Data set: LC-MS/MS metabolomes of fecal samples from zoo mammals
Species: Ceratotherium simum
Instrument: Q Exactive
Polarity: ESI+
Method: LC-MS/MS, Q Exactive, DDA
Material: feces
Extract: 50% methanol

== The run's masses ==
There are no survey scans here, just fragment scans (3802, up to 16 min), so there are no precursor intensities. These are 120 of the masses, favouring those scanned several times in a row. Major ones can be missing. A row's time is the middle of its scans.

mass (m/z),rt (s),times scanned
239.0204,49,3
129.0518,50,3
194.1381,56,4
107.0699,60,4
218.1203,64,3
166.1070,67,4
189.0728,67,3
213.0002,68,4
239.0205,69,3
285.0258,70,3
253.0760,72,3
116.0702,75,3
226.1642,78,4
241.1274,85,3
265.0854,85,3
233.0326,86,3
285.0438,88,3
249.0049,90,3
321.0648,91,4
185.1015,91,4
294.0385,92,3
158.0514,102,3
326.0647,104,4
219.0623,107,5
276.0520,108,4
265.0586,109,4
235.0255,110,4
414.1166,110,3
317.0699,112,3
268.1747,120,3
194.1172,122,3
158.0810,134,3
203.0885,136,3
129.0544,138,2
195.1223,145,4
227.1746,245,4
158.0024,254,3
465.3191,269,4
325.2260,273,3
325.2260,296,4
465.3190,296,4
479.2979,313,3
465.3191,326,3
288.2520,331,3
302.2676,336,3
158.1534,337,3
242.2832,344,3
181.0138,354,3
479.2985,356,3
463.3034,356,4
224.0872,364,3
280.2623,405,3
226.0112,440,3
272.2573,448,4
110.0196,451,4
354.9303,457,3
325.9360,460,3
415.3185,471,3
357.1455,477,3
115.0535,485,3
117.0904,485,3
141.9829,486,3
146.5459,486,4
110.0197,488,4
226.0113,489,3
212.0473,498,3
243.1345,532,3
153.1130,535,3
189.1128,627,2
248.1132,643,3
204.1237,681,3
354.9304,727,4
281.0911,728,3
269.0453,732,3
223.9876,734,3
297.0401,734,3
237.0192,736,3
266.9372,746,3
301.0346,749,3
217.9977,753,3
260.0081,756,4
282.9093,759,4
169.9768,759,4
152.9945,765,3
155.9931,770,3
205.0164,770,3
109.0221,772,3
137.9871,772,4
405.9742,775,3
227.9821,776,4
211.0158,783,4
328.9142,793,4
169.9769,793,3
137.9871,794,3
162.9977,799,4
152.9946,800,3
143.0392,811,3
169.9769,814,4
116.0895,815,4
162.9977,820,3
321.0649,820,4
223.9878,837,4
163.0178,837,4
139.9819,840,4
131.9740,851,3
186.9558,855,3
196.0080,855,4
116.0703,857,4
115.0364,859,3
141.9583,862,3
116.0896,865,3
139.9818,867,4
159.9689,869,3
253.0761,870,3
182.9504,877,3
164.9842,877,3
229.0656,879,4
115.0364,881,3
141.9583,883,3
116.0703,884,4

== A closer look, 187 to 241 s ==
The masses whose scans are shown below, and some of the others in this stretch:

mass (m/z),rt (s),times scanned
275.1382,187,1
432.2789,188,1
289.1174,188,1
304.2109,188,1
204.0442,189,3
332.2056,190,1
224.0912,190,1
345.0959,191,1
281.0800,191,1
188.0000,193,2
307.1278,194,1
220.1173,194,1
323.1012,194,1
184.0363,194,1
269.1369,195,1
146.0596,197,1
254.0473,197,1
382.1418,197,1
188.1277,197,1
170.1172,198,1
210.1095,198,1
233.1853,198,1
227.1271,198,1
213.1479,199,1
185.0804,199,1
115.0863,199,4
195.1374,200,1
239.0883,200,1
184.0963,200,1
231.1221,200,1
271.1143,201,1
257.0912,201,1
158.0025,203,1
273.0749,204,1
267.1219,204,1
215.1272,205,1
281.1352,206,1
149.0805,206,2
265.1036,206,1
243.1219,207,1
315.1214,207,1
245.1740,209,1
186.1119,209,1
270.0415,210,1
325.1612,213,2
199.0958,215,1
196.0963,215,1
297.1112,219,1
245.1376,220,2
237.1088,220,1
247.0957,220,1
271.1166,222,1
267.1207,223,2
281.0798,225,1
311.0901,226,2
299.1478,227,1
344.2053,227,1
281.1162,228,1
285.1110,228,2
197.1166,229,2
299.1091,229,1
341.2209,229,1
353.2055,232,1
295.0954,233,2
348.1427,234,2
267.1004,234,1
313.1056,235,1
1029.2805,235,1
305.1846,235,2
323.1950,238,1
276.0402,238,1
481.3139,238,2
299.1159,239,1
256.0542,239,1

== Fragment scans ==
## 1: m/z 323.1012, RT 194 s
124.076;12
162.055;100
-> Ion formula probably C18H15N2O4+.
Peaks:
  162.055: C9H8NO2+ loss of C9H7NO2

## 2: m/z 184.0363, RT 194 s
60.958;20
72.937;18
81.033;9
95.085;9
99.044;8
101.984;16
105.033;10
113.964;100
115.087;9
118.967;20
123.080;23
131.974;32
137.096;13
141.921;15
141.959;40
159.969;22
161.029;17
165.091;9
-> Reads as inorganic or metal-containing ion.

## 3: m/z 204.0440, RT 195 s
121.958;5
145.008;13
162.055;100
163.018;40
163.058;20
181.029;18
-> The ion is C14H6NO+. Possibly formed in the source. Much of the strong signal is not assigned to this ion.

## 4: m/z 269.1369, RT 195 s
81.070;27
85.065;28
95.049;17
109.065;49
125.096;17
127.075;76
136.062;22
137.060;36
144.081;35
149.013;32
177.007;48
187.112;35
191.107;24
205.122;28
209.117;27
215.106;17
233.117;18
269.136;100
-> Precursor loses 2 H2O to 233.117, 3 H2O to 215.106, C2H4O2 to 209.117, CH2O2 + H2O to 205.122. Low-mass fragments fit 144.081 C10H10N+, 136.062 C5H6N5+, 127.075 C7H11O2+, 125.096 C8H13O+, 109.065 C7H9O+, 95.049 C6H7O+, 85.065 C5H9O+, 81.070 C6H9+. No formula scored well. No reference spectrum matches.

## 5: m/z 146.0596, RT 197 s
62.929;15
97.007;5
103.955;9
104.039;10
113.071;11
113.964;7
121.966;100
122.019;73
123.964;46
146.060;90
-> Ion formula probably C9H8NO+. Possibly formed in the source. Much of the strong signal is not assigned to this ion.

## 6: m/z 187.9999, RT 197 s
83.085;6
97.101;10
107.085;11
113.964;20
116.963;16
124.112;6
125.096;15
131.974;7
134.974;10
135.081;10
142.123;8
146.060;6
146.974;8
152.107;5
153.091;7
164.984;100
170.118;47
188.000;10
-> Probably not a sample metabolite as such: iron adduct ion, FeC5H10NO3+.

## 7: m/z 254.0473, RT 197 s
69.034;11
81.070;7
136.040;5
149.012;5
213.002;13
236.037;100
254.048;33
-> Ion formula probably C11H12NO4S+.
Peaks:
  69.034: C4H5O+ loss of C7H7NO3S
  81.070: C6H9+ loss of C5H3NO4S
  136.040: C7H6NO2+ loss of C4H6O2S
  236.037: C11H10NO3S+ loss of H2O
  254.048: precursor

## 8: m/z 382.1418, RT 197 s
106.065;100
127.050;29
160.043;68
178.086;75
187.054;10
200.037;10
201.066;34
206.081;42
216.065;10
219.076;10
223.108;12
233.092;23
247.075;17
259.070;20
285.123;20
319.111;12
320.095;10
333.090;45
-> C17H24N3O5S+; most likely C17H23N3O5S as [M+H]+. No structure assigned. Class: Carboxylic acids and derivatives.
Chance of each structure for C17H23N3O5S [M+H]+:
  14% COC(=O)C(NC(=O)C(N)c1ccccc1)C1NC(C(=O)O)C(C)(C)S1 (in silico)
  86% none of these
Peaks:
  106.065: C7H8N+
  127.050: C5H7N2O2+
  160.043: C6H10NO2S+
  178.086: C10H12NO2+
  200.037: C8H10NO3S+ loss of C9H14N2O2
  201.066: C11H9N2O2+ loss of C6H15NO3S
  206.081: C11H12NO3+ loss of C6H12N2O2S
  219.076: C11H11N2O3+ loss of C6H13NO2S
  223.108: C11H15N2O3+ loss of C6H9NO2S
  233.092: C12H13N2O3+ loss of C5H11NO2S
  247.075: C9H15N2O4S+ loss of C8H9NO
  285.123: C16H17N2O3+
  319.111: C16H19N2O3S+ loss of CH5NO2
  320.095: C16H18NO4S+ loss of CH6N2O
  333.090: C16H17N2O4S+

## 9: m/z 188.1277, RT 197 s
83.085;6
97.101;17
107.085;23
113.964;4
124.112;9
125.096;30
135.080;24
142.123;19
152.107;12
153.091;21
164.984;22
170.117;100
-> [M+H]+ of C9H17NO3; best candidate, uncertain: 9-amino-9-oxononanoic acid, NC(=O)CCCCCCCC(=O)O. Class: Fatty Acyls.
Chance of each structure for C9H17NO3 [M+H]+:
  52% 9-amino-9-oxononanoic acid, NC(=O)CCCCCCCC(=O)O
  7% 8-amino-7-oxononanoic acid, CC(N)C(=O)CCCCCC(=O)O
  5% 8-amino-2-methyl-8-oxooctanoic acid, CC(CCCCCC(N)=O)C(=O)O
  36% none of these
Peaks:
  83.085: C6H11+ loss of C3H7NO3
  97.101: C7H13+ loss of C2H5NO3
  107.085: C8H11+
  124.112: C8H14N+ loss of CH2O2 + H2O
  125.096: C8H13O+ loss of CH5NO2
  135.080: C9H11O+ loss of 2 H2O + NH3
  142.123: C8H16NO+ loss of CH2O2
  152.107: C9H14NO+ loss of 2 H2O
  153.091: C9H13O2+ loss of H2O + NH3
  170.117: C9H16NO2+ loss of H2O

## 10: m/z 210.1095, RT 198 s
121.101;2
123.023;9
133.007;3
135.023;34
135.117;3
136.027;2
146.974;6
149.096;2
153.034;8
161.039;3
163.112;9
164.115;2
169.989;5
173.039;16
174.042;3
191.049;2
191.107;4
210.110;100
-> Elutes with scan 9, and together they fit one molecule, C9H17NO3, as [M+H]+ there and [M+Na]+ here. So this ion is probably C9H17NNaO3+.

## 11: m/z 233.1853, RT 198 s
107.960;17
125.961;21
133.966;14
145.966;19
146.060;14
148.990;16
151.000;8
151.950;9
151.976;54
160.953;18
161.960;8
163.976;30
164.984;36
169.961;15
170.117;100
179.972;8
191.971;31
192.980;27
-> No formula scored well. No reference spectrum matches.

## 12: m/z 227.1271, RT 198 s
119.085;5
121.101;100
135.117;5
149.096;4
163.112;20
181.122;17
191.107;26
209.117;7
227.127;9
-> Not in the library, but it fragments like 2-Methyl-3-methoxy-4-phenylbutyric acid (COC(Cc1ccccc1)C(C)C(=O)O) offset by +18.0106 = +H2O. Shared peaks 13, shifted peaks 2. Ion formula C12H19O4+. Treat the relationship as a lead only.
Peaks:
  119.085: C9H11+ loss of C3H8O4
  121.101: C9H13+ loss of C3H6O4
  135.117: C10H15+ loss of C2H4O4
  149.096: C10H13O+ loss of C2H6O3
  163.112: C11H15O+ loss of CH2O2 + H2O
  181.122: C11H17O2+ loss of CH2O2
  191.107: C12H15O2+ loss of 2 H2O
  209.117: C12H17O3+ loss of H2O
  227.127: precursor

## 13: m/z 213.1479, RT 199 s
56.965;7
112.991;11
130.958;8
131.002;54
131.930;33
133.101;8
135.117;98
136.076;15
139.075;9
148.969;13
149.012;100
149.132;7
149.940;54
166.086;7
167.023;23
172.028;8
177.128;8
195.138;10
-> C12H21O3+; most likely C12H20O3 as [M+H]+. No structure assigned. Much of the strong signal is not assigned to this ion.

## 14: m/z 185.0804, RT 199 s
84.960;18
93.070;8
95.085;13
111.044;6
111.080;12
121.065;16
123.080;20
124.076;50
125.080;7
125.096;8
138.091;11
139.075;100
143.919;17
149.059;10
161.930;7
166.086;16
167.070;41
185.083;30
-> C9H13O4+; most likely C9H12O4 as [M+H]+. No structure assigned.
Peaks:
  93.070: C7H9+ loss of C2H4O4
  95.085: C7H11+ loss of C2H2O4
  111.044: C6H7O2+ loss of C3H6O2
  111.080: C7H11O+ loss of C2H2O3
  121.065: C8H9O+ loss of CH2O2 + H2O
  123.080: C8H11O+ loss of CH2O3
  139.075: C8H11O2+ loss of CH2O2
  149.059: C9H9O2+ loss of 2 H2O
  167.070: C9H11O3+ loss of H2O

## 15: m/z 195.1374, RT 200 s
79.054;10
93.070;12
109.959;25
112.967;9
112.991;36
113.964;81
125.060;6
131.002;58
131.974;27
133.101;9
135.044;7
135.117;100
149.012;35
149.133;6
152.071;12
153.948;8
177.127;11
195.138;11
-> Elutes with scan 13, and the two masses fit one molecule, C12H20O3, as [M+H]+ there and [M+H-H2O]+ here. That would make the ion C12H19O2+.

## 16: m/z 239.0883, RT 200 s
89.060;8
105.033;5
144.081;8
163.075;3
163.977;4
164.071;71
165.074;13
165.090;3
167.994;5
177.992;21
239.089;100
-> Ion formula probably C10H16NaO5+. This spectrum alone may not be enough to confirm it.

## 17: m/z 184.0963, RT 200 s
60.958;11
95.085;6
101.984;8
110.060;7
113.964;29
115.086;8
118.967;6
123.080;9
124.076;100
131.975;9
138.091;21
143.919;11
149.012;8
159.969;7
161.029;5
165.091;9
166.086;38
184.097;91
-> C9H14NO3+; most likely C9H13NO3 as [M+H]+. No structure assigned.
Peaks:
  95.085: C7H11+ loss of C2H3NO3
  110.060: C6H8NO+ loss of C3H6O2
  123.080: C8H11O+ loss of CH3NO2
  124.076: C7H10NO+ loss of C2H4O2
  138.091: C8H12NO+ loss of CH2O2
  166.086: C9H12NO2+ loss of H2O
  184.097: precursor

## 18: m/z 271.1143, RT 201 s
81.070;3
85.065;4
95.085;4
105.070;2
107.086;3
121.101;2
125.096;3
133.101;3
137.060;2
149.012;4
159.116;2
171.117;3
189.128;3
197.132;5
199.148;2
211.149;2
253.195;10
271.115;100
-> Ion formula probably C11H20NaO6+. Another ion of the same compound would help confirm this.
Peaks:
  81.070: C6H9+ loss of C5H11NaO6
  85.065: C5H9O+ loss of C6H11NaO5
  95.085: C7H11+ loss of C4H9NaO6
  105.070: C8H9+
  107.086: C8H11+
  121.101: C9H13+
  125.096: C8H13O+ loss of C3H7NaO5
  133.101: C10H13+
  137.060: C8H9O2+
  271.115: precursor

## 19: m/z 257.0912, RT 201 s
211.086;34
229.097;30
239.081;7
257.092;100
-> C14H13N2O3+; most likely C14H12N2O3 as [M+H]+. No structure assigned.
Peaks:
  211.086: C13H11N2O+ loss of CH2O2
  229.097: C13H13N2O2+ loss of CO
  239.081: C14H11N2O2+ loss of H2O
  257.092: precursor

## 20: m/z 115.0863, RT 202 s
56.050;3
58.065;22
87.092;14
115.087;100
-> [M+H]+ of C5H10N2O; best candidate, uncertain: 1,3-Dimethyl-2-imidazolidinone, CN1CCN(C)C1=O.
Chance of each structure for C5H10N2O [M+H]+:
  68% 1,3-Dimethyl-2-imidazolidinone, CN1CCN(C)C1=O
  7% 1-methylpiperazin-2-one, CN1CCNCC1=O
  25% none of these
Peaks:
  56.050: C3H6N+ loss of C2H5NO
  58.065: C3H8N+ loss of C2H3NO
  87.092: C4H11N2+ loss of CO
  115.087: precursor

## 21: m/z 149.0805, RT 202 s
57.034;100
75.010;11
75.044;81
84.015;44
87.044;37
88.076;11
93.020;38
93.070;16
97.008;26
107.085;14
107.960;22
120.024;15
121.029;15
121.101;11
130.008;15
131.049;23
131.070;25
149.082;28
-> The ion is C6H13O4+.

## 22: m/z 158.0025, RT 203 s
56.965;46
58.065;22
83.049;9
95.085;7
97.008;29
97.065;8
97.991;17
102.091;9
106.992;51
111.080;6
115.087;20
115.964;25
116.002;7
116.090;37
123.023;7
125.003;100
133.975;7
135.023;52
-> Probably not a sample metabolite as such: calcium adduct ion, CaC6H4N3+.

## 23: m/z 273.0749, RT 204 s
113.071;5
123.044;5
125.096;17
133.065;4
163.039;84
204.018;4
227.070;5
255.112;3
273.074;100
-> [M+H]+ of C15H12O5; a weak lead is butein, O=C(C=Cc1ccc(O)c(O)c1)c1ccc(O)cc1O or something close to it.
Chance of each structure for C15H12O5 [M+H]+:
  16% butein, O=C(C=Cc1ccc(O)c(O)c1)c1ccc(O)cc1O
  84% none of these
Peaks:
  123.044: C7H7O2+ loss of C8H6O3
  133.065: C9H9O+ loss of C6H4O4
  163.039: C9H7O3+ loss of C6H6O2
  227.070: C14H11O3+ loss of CH2O2
  273.074: precursor

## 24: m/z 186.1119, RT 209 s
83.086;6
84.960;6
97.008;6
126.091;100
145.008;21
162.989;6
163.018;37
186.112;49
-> C9H16NO3+; most likely C9H15NO3 as [M+H]+. No structure assigned.
Peaks:
  83.086: C6H11+ loss of C3H5NO3
  126.091: C7H12NO+ loss of C2H4O2
  186.112: precursor

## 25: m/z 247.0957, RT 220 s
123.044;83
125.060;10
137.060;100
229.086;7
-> C14H15O4+; most likely C14H14O4 as [M+H]+. No structure assigned.
Chance of each structure for C14H14O4 [M+H]+:
  14% 5-[2-(3,5-dihydroxyphenyl)ethyl]benzene-1,3-diol, Oc1cc(O)cc(CCc2cc(O)cc(O)c2)c1
  10% 4-[2-(3,5-dihydroxyphenyl)ethyl]benzene-1,3-diol, Oc1cc(O)cc(CCc2ccc(O)cc2O)c1
  8% Oc1cc(O)cc(CCc2ccc(O)c(O)c2)c1
  68% none of these
Peaks:
  123.044: C7H7O2+ loss of C7H8O2
  125.060: C7H9O2+ loss of C7H6O2
  137.060: C8H9O2+ loss of C6H6O2
  229.086: C14H13O3+ loss of H2O

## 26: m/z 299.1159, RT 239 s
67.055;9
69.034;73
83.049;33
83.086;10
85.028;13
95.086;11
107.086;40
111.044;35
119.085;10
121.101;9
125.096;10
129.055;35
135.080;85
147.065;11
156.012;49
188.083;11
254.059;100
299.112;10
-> Precursor loses C2H7N to 254.059. Low-mass fragments fit 147.065 C6H11O4+, 135.080 C9H11O+, 129.055 C6H9O3+, 125.096 C8H13O+, 121.101 C9H13+, 119.085 C9H11+, 111.044 C6H7O2+, 107.086 C8H11+, 95.086 C7H11+, 85.028 C4H5O2+, 83.086 C6H11+, 83.049 C5H7O+, 69.034 C4H5O+, 67.055 C5H7+. Candidate ion formulas, none certain: C12H19N4O3S+, score 0.40. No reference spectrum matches.

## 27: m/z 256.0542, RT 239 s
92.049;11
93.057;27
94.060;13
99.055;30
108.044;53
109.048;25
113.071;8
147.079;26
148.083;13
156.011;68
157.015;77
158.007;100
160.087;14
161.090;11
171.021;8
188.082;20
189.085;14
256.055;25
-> Ion formula probably C10H12N3O3S+. What was isolated is the M+2 isotope of that ion.

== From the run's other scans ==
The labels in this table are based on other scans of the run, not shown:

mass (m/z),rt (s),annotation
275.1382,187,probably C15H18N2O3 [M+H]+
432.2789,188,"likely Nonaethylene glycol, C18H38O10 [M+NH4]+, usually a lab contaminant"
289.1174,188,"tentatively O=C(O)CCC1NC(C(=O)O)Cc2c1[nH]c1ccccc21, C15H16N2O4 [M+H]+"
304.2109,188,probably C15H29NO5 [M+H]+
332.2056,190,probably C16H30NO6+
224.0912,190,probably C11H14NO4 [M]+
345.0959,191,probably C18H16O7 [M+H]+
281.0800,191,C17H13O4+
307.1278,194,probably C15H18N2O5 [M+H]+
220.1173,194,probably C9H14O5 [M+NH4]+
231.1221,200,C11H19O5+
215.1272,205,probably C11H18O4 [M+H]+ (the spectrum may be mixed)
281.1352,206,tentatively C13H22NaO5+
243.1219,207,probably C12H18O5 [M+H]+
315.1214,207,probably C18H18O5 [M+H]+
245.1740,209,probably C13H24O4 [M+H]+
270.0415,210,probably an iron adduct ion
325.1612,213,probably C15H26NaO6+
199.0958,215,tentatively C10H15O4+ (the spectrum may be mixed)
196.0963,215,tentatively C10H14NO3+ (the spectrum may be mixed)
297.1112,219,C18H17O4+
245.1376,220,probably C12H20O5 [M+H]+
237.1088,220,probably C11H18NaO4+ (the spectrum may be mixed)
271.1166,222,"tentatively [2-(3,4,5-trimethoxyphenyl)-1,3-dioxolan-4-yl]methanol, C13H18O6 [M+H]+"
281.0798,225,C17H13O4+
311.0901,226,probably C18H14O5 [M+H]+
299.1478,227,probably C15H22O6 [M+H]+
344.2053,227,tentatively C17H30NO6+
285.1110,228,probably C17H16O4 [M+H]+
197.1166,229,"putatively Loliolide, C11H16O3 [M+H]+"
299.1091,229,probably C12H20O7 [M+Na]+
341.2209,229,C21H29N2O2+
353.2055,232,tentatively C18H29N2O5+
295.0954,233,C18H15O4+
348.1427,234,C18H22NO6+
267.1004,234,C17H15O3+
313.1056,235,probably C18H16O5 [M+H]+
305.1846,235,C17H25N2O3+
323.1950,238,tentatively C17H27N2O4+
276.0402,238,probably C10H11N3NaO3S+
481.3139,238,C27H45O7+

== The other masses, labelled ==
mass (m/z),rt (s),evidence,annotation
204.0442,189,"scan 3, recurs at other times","probably C14H6NO+ (the spectrum may be mixed) (perhaps background, or a peak's tail)"
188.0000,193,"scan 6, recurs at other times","probably an iron adduct ion (perhaps background, or a peak's tail)"
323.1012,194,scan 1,tentatively C18H15N2O4+
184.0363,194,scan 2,probably an inorganic or metal-containing ion
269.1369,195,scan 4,unknown
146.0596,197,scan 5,tentatively C9H8NO+ (the spectrum may be mixed)
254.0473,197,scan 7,tentatively C11H12NO4S+
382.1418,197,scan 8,probably C17H23N3O5S [M+H]+
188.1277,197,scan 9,"tentatively 9-amino-9-oxononanoic acid, C9H17NO3 [M+H]+"
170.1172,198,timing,probably [M+H-H2O]+ of the molecule that gives 188.1277 (tentatively 9-amino-9-oxononanoic acid)
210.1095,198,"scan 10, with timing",probably [M+Na]+ of the molecule that gives 188.1277 (tentatively 9-amino-9-oxononanoic acid)
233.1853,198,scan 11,unknown
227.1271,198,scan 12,C12H19O4+
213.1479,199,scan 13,probably C12H20O3 [M+H]+ (the spectrum may be mixed)
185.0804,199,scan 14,probably C9H12O4 [M+H]+
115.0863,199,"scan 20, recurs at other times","tentatively 1,3-Dimethyl-2-imidazolidinone, C5H10N2O [M+H]+ (perhaps background, or a peak's tail)"
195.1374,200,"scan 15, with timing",probably [M+H-H2O]+ of the molecule that gives 213.1479 (C12H20O3)
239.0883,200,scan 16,tentatively C10H16NaO5+
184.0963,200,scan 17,probably C9H13NO3 [M+H]+
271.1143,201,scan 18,tentatively C11H20NaO6+
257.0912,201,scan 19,probably C14H12N2O3 [M+H]+
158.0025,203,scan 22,probably a calcium adduct ion
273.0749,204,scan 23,"tentatively butein or an isomer, C15H12O5 [M+H]+"
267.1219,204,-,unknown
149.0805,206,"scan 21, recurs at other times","probably C6H13O4+ (perhaps background, or a peak's tail)"
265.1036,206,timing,probably [M+Na]+ of the molecule that gives 243.1219 (C12H18O5)
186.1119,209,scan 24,probably C9H15NO3 [M+H]+
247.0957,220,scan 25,probably C14H14O4 [M+H]+
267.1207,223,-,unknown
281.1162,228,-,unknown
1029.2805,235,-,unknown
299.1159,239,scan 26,unknown
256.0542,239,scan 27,perhaps an isotope peak of C10H12N3O3S+

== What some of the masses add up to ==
- At 197 s, 3 masses probably come from one molecule, tentatively 9-amino-9-oxononanoic acid (C9H17NO3): 188.1277 [M+H]+, 210.1095 [M+Na]+ and 170.1172 [M+H-H2O]+.
- At 199 s, 2 masses probably come from one molecule, C12H20O3: 213.1479 [M+H]+ and 195.1374 [M+H-H2O]+.
- At 207 s, 2 masses probably come from one molecule, C12H18O5: 243.1219 [M+H]+ and 265.1036 [M+Na]+.